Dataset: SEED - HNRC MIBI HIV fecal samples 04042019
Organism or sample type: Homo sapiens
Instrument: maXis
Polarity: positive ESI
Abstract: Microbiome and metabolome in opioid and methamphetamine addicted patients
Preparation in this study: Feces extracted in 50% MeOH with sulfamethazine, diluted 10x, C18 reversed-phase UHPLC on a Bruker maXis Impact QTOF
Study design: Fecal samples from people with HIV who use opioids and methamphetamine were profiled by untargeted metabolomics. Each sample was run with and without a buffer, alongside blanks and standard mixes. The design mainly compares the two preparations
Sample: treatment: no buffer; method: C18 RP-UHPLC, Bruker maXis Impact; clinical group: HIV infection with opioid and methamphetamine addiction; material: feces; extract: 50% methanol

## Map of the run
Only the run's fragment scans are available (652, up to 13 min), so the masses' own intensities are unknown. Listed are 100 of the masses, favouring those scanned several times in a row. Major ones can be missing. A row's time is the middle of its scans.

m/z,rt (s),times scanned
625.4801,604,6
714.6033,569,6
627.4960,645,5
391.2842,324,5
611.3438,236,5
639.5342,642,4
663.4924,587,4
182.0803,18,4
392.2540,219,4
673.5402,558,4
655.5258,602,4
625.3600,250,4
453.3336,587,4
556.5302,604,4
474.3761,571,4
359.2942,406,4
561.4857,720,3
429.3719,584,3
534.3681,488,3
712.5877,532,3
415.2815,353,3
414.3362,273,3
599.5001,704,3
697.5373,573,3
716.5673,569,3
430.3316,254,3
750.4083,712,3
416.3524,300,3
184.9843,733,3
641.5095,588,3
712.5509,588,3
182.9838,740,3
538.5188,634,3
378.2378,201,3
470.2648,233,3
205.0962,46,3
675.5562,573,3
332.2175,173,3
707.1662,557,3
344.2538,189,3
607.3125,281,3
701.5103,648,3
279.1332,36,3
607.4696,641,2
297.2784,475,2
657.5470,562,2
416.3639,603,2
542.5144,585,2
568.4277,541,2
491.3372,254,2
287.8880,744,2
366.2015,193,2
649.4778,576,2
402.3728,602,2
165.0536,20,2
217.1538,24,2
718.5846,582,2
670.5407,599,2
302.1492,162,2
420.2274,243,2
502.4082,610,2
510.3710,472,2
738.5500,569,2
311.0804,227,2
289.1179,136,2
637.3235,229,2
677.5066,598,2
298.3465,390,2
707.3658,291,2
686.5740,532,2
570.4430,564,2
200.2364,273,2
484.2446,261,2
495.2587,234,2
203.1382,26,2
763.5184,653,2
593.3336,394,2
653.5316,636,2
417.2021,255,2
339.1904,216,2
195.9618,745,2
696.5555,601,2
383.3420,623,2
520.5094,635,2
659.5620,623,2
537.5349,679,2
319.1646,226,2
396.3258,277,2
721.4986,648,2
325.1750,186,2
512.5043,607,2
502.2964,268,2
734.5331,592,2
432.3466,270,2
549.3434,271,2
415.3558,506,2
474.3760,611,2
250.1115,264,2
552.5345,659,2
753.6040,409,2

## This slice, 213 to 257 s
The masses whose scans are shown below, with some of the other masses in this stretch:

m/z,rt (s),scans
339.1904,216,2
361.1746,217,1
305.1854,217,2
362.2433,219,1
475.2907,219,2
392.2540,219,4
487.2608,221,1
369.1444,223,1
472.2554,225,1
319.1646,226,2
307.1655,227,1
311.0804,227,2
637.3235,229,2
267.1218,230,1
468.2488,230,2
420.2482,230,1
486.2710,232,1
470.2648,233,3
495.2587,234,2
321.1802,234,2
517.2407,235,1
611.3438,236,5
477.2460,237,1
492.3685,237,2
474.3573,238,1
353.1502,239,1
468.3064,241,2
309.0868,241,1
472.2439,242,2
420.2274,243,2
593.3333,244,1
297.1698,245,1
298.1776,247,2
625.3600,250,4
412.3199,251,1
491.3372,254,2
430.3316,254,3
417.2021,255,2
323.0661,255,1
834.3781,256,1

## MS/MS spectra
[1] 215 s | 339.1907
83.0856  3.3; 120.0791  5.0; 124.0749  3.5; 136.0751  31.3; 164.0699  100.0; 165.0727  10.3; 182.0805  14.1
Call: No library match. Candidate ion formulas, none certain: C17H27N2O5+, score 0.40. Small ions: 136.0751 C8H10NO+, 120.0791 C8H10N+.

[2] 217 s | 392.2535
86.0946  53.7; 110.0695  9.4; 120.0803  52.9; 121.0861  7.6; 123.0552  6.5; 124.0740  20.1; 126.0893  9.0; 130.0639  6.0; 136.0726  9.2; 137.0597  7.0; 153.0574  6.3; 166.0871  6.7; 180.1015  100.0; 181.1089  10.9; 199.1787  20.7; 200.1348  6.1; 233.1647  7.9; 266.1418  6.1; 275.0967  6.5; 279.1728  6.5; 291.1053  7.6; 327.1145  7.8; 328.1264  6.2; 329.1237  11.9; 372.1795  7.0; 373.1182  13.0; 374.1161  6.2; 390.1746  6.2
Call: Tentatively Phe-Leu-Ile, CCC(C)C(NC(=O)C(CC(C)C)NC(=O)C(N)Cc1ccccc1)C(=O)O or a related isomer (C21H33N3O4, [M+H]+). Class: Polypeptides. A better scan would help confirm this.
Fragment ions:
m/z 279.1728 C20H23O+
m/z 199.1787 C11H23N2O+ loss of C10H11NO3
m/z 181.1089 C10H15NO2+•
m/z 180.1015 C10H14NO2+
m/z 130.0639 C9H8N+
m/z 124.0740 C7H10NO+
m/z 123.0552 C6H7N2O+
m/z 120.0803 C8H10N+
m/z 110.0695 C5H8N3+

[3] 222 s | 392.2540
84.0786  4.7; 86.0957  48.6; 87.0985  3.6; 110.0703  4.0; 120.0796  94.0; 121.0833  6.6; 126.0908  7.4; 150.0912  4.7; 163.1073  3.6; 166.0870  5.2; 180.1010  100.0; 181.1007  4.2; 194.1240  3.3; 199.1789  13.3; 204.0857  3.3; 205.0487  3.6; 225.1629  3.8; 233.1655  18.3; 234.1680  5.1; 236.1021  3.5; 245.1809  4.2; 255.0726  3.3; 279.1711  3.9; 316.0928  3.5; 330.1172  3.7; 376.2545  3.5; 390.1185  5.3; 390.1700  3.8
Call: Tentatively Leu-Ile-Phe, CCC(C)C(NC(=O)C(N)CC(C)C)C(=O)NC(Cc1ccccc1)C(=O)O or a related isomer (C21H33N3O4, [M+H]+).
Fragment ions:
m/z 199.1789 C11H23N2O+ loss of C10H11NO3
m/z 181.1007 C14H13+
m/z 180.1010 C10H14NO2+
m/z 150.0912 C9H12NO+
m/z 126.0908 C7H12NO+
m/z 120.0796 C8H10N+
m/z 110.0703 C5H8N3+
m/z 86.0957 C5H12N+

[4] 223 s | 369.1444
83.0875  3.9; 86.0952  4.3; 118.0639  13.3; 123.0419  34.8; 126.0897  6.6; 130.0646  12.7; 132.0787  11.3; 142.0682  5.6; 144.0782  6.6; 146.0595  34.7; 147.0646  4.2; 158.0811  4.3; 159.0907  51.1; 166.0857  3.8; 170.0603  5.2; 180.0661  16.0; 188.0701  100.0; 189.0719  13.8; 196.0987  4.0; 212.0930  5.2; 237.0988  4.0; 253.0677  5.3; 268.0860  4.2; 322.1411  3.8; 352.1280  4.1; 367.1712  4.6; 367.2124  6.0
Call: Likely formula C20H20N2O5 ([M+H]+, ion C20H21N2O5+). Class: Carboxylic acids and derivatives.
Fragment ions:
m/z 188.0701 C11H10NO2+ loss of C9H11NO3
m/z 180.0661 C12H8N2+•
m/z 159.0907 C10H11N2+
m/z 146.0595 C9H8NO+
m/z 130.0646 C9H8N+
m/z 126.0897 C7H12NO+
m/z 118.0639 C8H8N+
m/z 86.0952 C5H12N+
Chance of each structure for C20H20N2O5 [M+H]+:
O=C(CCc1ccc(O)c(O)c1)NC(Cc1c[nH]c2ccccc12)C(=O)O (in silico): 20%
not listed: 80%

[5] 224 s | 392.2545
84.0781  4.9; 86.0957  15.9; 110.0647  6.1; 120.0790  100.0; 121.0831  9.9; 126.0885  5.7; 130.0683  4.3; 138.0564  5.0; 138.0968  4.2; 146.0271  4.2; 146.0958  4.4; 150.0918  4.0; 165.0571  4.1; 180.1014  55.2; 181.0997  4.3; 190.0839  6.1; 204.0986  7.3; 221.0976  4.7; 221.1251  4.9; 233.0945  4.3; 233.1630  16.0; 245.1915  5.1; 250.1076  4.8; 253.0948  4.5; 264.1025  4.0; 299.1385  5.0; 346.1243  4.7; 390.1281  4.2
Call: Likely formula C21H33N3O4 ([M+H]+, ion C21H34N3O4+).
Fragment ions:
m/z 233.1630 C14H21N2O+ loss of C7H13NO3
m/z 190.0839 C11H12NO2+
m/z 181.0997 C14H13+
m/z 180.1014 C10H14NO2+
m/z 146.0958 C10H12N+
m/z 120.0790 C8H10N+
m/z 86.0957 C5H12N+
Chance of each structure for C21H33N3O4 [M+H]+:
Ile-Phe-Leu, CCC(C)C(N)C(=O)NC(Cc1ccccc1)C(=O)NC(CC(C)C)C(=O)O: 10%
Leu-Phe-Leu, CC(C)CC(N)C(=O)NC(Cc1ccccc1)C(=O)NC(CC(C)C)C(=O)O: 8%
Phe-Ile-Ile, CCC(C)C(NC(=O)C(NC(=O)C(N)Cc1ccccc1)C(C)CC)C(=O)O: 8%
Phe-Leu-Leu, CC(C)CC(NC(=O)C(CC(C)C)NC(=O)C(N)Cc1ccccc1)C(=O)O: 7%
Phe-Ile-Leu, CCC(C)C(NC(=O)C(N)Cc1ccccc1)C(=O)NC(CC(C)C)C(=O)O: 6%
not listed: 61%

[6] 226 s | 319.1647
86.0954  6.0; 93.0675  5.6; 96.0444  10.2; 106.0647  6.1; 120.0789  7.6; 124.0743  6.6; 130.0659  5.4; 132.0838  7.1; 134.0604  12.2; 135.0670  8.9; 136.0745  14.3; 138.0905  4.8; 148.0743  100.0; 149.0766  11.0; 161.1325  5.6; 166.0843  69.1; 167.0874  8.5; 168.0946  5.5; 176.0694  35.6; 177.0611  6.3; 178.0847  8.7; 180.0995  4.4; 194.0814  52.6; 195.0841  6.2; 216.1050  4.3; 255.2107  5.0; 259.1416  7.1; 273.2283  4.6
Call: Likely formula C17H22N2O4 ([M+H]+, ion C17H23N2O4+).
Fragment ions:
m/z 259.1416 C15H19N2O2+ loss of C2H4O2
m/z 178.0847 C10H12NO2+ loss of C7H11NO2
m/z 176.0694 C10H10NO2+ loss of C7H13NO2
m/z 166.0843 C9H12NO2+ loss of C8H11NO2
m/z 148.0743 C9H10NO+ loss of C8H13NO3
m/z 138.0905 C8H12NO+ loss of C9H11NO3
m/z 136.0745 C8H10NO+ loss of C9H13NO3
m/z 124.0743 C7H10NO+ loss of C10H13NO3
m/z 120.0789 C8H10N+ loss of C9H13NO4
m/z 106.0647 C7H8N+
m/z 96.0444 C5H6NO+
m/z 86.0954 C5H12N+

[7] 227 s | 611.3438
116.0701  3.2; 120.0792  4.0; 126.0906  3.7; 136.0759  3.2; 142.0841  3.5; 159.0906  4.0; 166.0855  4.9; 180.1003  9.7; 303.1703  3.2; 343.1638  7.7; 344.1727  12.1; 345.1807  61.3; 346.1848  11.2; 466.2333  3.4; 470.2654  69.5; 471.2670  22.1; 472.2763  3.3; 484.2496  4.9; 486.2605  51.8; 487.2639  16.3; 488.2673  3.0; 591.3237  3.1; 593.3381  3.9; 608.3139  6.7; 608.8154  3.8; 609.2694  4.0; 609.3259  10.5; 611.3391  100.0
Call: Likely formula C33H46N4O7 ([M+H]+, ion C33H47N4O7+). Class: Tetrapyrroles and derivatives. A better scan would help confirm this.
Fragment ions:
m/z 611.3391 C33H47N4O7+ (precursor)
m/z 486.2605 C31H36NO4+
m/z 472.2763 C26H38N3O5+ loss of C7H9NO2
m/z 470.2654 C31H36NO3+
m/z 466.2333 C31H32NO3+
m/z 344.1727 C22H22N3O+
m/z 343.1638 C19H23N2O4+
m/z 180.1003 C10H14NO2+
m/z 166.0855 C9H12NO2+
m/z 159.0906 C10H11N2+
m/z 126.0906 C7H12NO+
m/z 120.0792 C8H10N+
m/z 116.0701 C5H10NO2+

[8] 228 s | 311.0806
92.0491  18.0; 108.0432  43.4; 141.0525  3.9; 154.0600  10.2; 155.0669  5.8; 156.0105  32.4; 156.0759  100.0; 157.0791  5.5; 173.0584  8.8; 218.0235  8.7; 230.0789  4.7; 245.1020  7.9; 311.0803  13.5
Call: Likely Sulfadimethoxine, COc1cc(NS(=O)(=O)c2ccc(N)cc2)nc(OC)n1 (C12H14N4O4S, [M+H]+). Class: Benzene and substituted derivatives.
Fragment ions:
m/z 311.0803 C12H15N4O4S+ (precursor)
m/z 245.1020 C12H13N4O2+ loss of H2O2S
m/z 156.0759 C6H10N3O2+ from *Nc1cc(OC)nc(OC)n1
m/z 156.0105 C6H6NO2S+ from *S(=O)(=O)c1ccc(N)cc1
m/z 154.0600 C6H8N3O2+ from *Nc1cc(OC)nc(OC)n1
m/z 108.0432 C6H6NO+
m/z 92.0491 C6H6N+ from *c1ccc(N)cc1
Chance of each structure for C12H14N4O4S [M+H]+:
Sulfadimethoxine, COc1cc(NS(=O)(=O)c2ccc(N)cc2)nc(OC)n1: 79%
sulphamoprine, COc1cc(OC)nc(NS(=O)(=O)c2ccc(N)cc2)n1: 9%
Sulfadoxine, COc1ncnc(NS(=O)(=O)c2ccc(N)cc2)c1OC: 5%
not listed: 7%

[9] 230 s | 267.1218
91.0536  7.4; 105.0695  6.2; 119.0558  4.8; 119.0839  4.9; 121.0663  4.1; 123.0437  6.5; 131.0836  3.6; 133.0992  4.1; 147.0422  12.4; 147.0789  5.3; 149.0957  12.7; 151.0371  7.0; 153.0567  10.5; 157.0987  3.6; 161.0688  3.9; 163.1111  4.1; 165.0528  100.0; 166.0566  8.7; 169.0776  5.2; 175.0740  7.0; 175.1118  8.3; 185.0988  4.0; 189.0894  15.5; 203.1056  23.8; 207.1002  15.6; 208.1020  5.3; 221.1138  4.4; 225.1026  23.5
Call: Ion formula C14H19O5+; adduct and structure open.
Fragment ions:
m/z 207.1002 C12H15O3+ loss of C2H4O2
m/z 203.1056 C13H15O2+ loss of CH2O2 + H2O
m/z 189.0894 C12H13O2+ loss of C2H6O3
m/z 175.0740 C11H11O2+ loss of C3H8O3
m/z 165.0528 C9H9O3+ loss of C5H10O2
m/z 163.1111 C11H15O+ loss of C3H4O4
m/z 151.0371 C8H7O3+ loss of C6H12O2
m/z 149.0957 C10H13O+ loss of C4H6O4
m/z 147.0789 C10H11O+ loss of C4H8O4
m/z 147.0422 C9H7O2+ loss of C5H12O3
m/z 123.0437 C7H7O2+ loss of C7H12O3
m/z 119.0839 C9H11+ loss of C5H8O5
m/z 105.0695 C8H9+ loss of C6H10O5
m/z 91.0536 C7H7+ loss of C7H12O5

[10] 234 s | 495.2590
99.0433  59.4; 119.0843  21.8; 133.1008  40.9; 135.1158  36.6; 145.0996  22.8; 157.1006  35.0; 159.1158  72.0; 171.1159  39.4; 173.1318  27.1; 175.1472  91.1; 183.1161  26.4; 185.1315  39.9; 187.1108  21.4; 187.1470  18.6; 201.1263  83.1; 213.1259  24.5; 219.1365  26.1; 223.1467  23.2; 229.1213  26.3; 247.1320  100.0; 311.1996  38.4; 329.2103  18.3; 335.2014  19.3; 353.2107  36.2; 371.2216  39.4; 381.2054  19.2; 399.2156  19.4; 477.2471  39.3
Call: Ion formula probably C26H39O9+.
Fragment ions:
m/z 477.2471 C26H37O8+ loss of H2O
m/z 399.2156 C24H31O5+
m/z 329.2103 C21H29O3+ loss of C5H10O6
m/z 311.1996 C21H27O2+ loss of C5H12O7
m/z 247.1320 C15H19O3+
m/z 229.1213 C15H17O2+
m/z 223.1467 C17H19+
m/z 219.1365 C14H19O2+
m/z 213.1259 C15H17O+
m/z 201.1263 C14H17O+
m/z 187.1470 C14H19+
m/z 187.1108 C13H15O+
m/z 185.1315 C14H17+
m/z 183.1161 C14H15+
m/z 175.1472 C13H19+
m/z 173.1318 C13H17+
m/z 171.1159 C13H15+
m/z 159.1158 C12H15+
m/z 157.1006 C12H13+
m/z 145.0996 C11H13+
m/z 135.1158 C10H15+
m/z 133.1008 C10H13+
m/z 119.0843 C9H11+
m/z 99.0433 C5H7O2+
Chance of each structure for C26H38O9 [M+H]+:
fumigatonoid A, COC(=O)C1C(=O)C(C)(O)C23OOCC45CCC(=O)OC(C)(C)C4CCC(C)C5(CC2(C)C1C)O3: 15%
C=CC1(C)CC(=O)C2(O)C(C)(O1)C(OC(C)=O)C(OC(C)=O)C1C(C)(C)CCC(OC(C)=O)C12C: 7%
not listed: 78%

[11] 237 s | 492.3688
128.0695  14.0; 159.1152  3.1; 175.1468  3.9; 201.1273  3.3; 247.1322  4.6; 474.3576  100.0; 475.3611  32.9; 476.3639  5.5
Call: Likely formula C29H49NO5 ([M+H]+, ion C29H50NO5+).

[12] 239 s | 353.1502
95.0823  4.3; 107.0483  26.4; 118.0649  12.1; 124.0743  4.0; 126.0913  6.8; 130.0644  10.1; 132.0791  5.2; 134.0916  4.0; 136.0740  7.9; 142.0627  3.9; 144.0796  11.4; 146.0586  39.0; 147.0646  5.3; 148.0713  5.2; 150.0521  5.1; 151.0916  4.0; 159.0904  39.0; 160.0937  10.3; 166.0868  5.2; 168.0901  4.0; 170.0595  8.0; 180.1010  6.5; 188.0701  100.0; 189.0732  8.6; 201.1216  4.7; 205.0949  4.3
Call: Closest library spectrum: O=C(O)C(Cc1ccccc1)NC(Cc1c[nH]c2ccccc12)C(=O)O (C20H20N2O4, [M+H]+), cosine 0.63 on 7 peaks; too weak to name it. Formula: undetermined. Small ions: 159.0904 C10H11N2+, 144.0796 C10H10N+, 132.0791 C9H10N+, 130.0644 C9H8N+, 126.0913 C7H12NO+, 118.0649 C8H8N+.

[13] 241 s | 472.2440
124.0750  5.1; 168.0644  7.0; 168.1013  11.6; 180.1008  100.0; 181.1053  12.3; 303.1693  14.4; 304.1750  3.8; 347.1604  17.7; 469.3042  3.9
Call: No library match. Formula: undetermined. Small ions: 168.1013 C9H14NO2+, 168.0644 C8H10NO3+, 124.0750 C7H10NO+.

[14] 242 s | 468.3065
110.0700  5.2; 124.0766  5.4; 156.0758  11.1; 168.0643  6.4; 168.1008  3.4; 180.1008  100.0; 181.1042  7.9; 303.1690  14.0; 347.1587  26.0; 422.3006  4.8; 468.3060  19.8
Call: Ion formula probably C24H42N3O6+.
Fragment ions:
m/z 468.3060 C24H42N3O6+ (precursor)
m/z 180.1008 C10H14NO2+
m/z 168.0643 C8H10NO3+
m/z 156.0758 C6H10N3O2+
m/z 110.0700 C5H8N3+

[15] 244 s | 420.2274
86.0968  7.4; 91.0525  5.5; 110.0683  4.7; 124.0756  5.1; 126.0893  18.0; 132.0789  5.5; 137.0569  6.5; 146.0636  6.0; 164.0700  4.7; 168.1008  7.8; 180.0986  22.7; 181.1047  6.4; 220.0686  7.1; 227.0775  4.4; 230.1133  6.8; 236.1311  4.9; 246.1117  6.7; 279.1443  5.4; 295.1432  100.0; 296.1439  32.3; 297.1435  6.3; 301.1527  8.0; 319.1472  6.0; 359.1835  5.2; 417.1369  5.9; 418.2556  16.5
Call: Likely formula C25H29N3O3 ([M+H]+, ion C25H30N3O3+).
Fragment ions:
m/z 301.1527 C17H21N2O3+ loss of C8H9N
m/z 295.1432 C18H19N2O2+ loss of C7H11NO
m/z 246.1117 C14H16NO3+ loss of C11H14N2
m/z 168.1008 C9H14NO2+
m/z 164.0700 C9H10NO2+
m/z 132.0789 C9H10N+
m/z 124.0756 C7H10NO+
m/z 91.0525 C7H7+

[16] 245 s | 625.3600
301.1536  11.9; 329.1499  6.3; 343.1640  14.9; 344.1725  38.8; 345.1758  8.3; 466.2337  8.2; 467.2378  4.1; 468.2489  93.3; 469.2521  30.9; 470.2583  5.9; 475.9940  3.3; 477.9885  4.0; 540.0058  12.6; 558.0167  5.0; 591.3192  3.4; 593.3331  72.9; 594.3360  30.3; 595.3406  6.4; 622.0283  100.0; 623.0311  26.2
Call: Likely formula C34H48N4O7 ([M+H]+, ion C34H49N4O7+).

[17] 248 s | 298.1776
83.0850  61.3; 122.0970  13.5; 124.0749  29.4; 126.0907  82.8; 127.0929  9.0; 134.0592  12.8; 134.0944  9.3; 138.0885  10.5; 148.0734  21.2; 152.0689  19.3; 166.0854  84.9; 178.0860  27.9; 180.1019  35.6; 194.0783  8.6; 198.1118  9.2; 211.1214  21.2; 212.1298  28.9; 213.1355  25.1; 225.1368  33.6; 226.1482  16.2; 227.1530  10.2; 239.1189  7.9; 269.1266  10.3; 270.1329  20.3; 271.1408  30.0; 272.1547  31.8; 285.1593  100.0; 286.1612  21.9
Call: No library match. Formula: undetermined. Small ions: 126.0907 C7H12NO+, 124.0749 C7H10NO+, 83.0850 C6H11+.

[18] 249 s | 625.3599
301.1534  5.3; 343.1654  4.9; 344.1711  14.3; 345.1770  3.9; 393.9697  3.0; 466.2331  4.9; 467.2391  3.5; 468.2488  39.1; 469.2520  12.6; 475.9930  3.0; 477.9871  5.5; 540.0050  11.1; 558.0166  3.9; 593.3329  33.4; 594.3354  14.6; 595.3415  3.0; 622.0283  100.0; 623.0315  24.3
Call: Ion formula C34H49N4O7+; adduct and structure open. A better scan would help confirm this. Much of the strong signal is not assigned to this ion.

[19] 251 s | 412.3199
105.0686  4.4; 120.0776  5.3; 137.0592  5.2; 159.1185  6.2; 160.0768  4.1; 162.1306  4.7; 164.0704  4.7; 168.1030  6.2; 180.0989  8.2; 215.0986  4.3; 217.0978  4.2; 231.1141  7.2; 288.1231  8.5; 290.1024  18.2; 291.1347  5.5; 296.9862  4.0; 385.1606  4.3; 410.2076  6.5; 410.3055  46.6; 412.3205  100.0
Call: Ion formula probably C27H42NO2+. This ion alone may not settle the call.

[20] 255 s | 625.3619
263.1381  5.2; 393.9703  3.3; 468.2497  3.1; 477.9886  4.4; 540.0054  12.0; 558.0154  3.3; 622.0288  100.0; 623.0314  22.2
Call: Ion formula probably C34H49N4O7+. A better scan would help confirm this. Much of the strong signal is not assigned to this ion.

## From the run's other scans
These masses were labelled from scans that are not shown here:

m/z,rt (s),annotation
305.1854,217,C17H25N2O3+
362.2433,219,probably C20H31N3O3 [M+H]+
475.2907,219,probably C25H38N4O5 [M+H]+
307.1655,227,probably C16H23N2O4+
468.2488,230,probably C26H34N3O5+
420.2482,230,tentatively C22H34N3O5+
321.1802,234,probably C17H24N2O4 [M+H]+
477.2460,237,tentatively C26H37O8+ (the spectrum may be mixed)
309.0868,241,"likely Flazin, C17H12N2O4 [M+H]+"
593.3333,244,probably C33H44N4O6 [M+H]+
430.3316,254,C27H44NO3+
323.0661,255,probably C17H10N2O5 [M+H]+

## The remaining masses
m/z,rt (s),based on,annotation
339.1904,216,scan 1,not assigned
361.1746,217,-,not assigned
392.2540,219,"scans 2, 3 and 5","tentatively Phe-Leu-Ile or an isomer, C21H33N3O4 [M+H]+"
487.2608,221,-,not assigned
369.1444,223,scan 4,probably C20H20N2O5 [M+H]+
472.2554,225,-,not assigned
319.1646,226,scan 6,probably C17H22N2O4 [M+H]+
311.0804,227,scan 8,"likely Sulfadimethoxine, C12H14N4O4S [M+H]+, often an added standard"
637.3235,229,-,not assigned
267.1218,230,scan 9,C14H19O5+
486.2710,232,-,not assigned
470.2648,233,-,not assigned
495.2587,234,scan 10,tentatively C26H39O9+
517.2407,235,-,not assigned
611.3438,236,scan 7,probably C33H46N4O7 [M+H]+
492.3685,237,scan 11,probably C29H49NO5 [M+H]+
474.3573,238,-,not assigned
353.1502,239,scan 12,not assigned
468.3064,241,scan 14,tentatively C24H42N3O6+
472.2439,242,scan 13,not assigned
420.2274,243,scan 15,probably C25H29N3O3 [M+H]+
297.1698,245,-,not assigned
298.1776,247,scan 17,not assigned
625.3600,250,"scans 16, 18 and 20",probably C34H48N4O7 [M+H]+
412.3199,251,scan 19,tentatively C27H42NO2+
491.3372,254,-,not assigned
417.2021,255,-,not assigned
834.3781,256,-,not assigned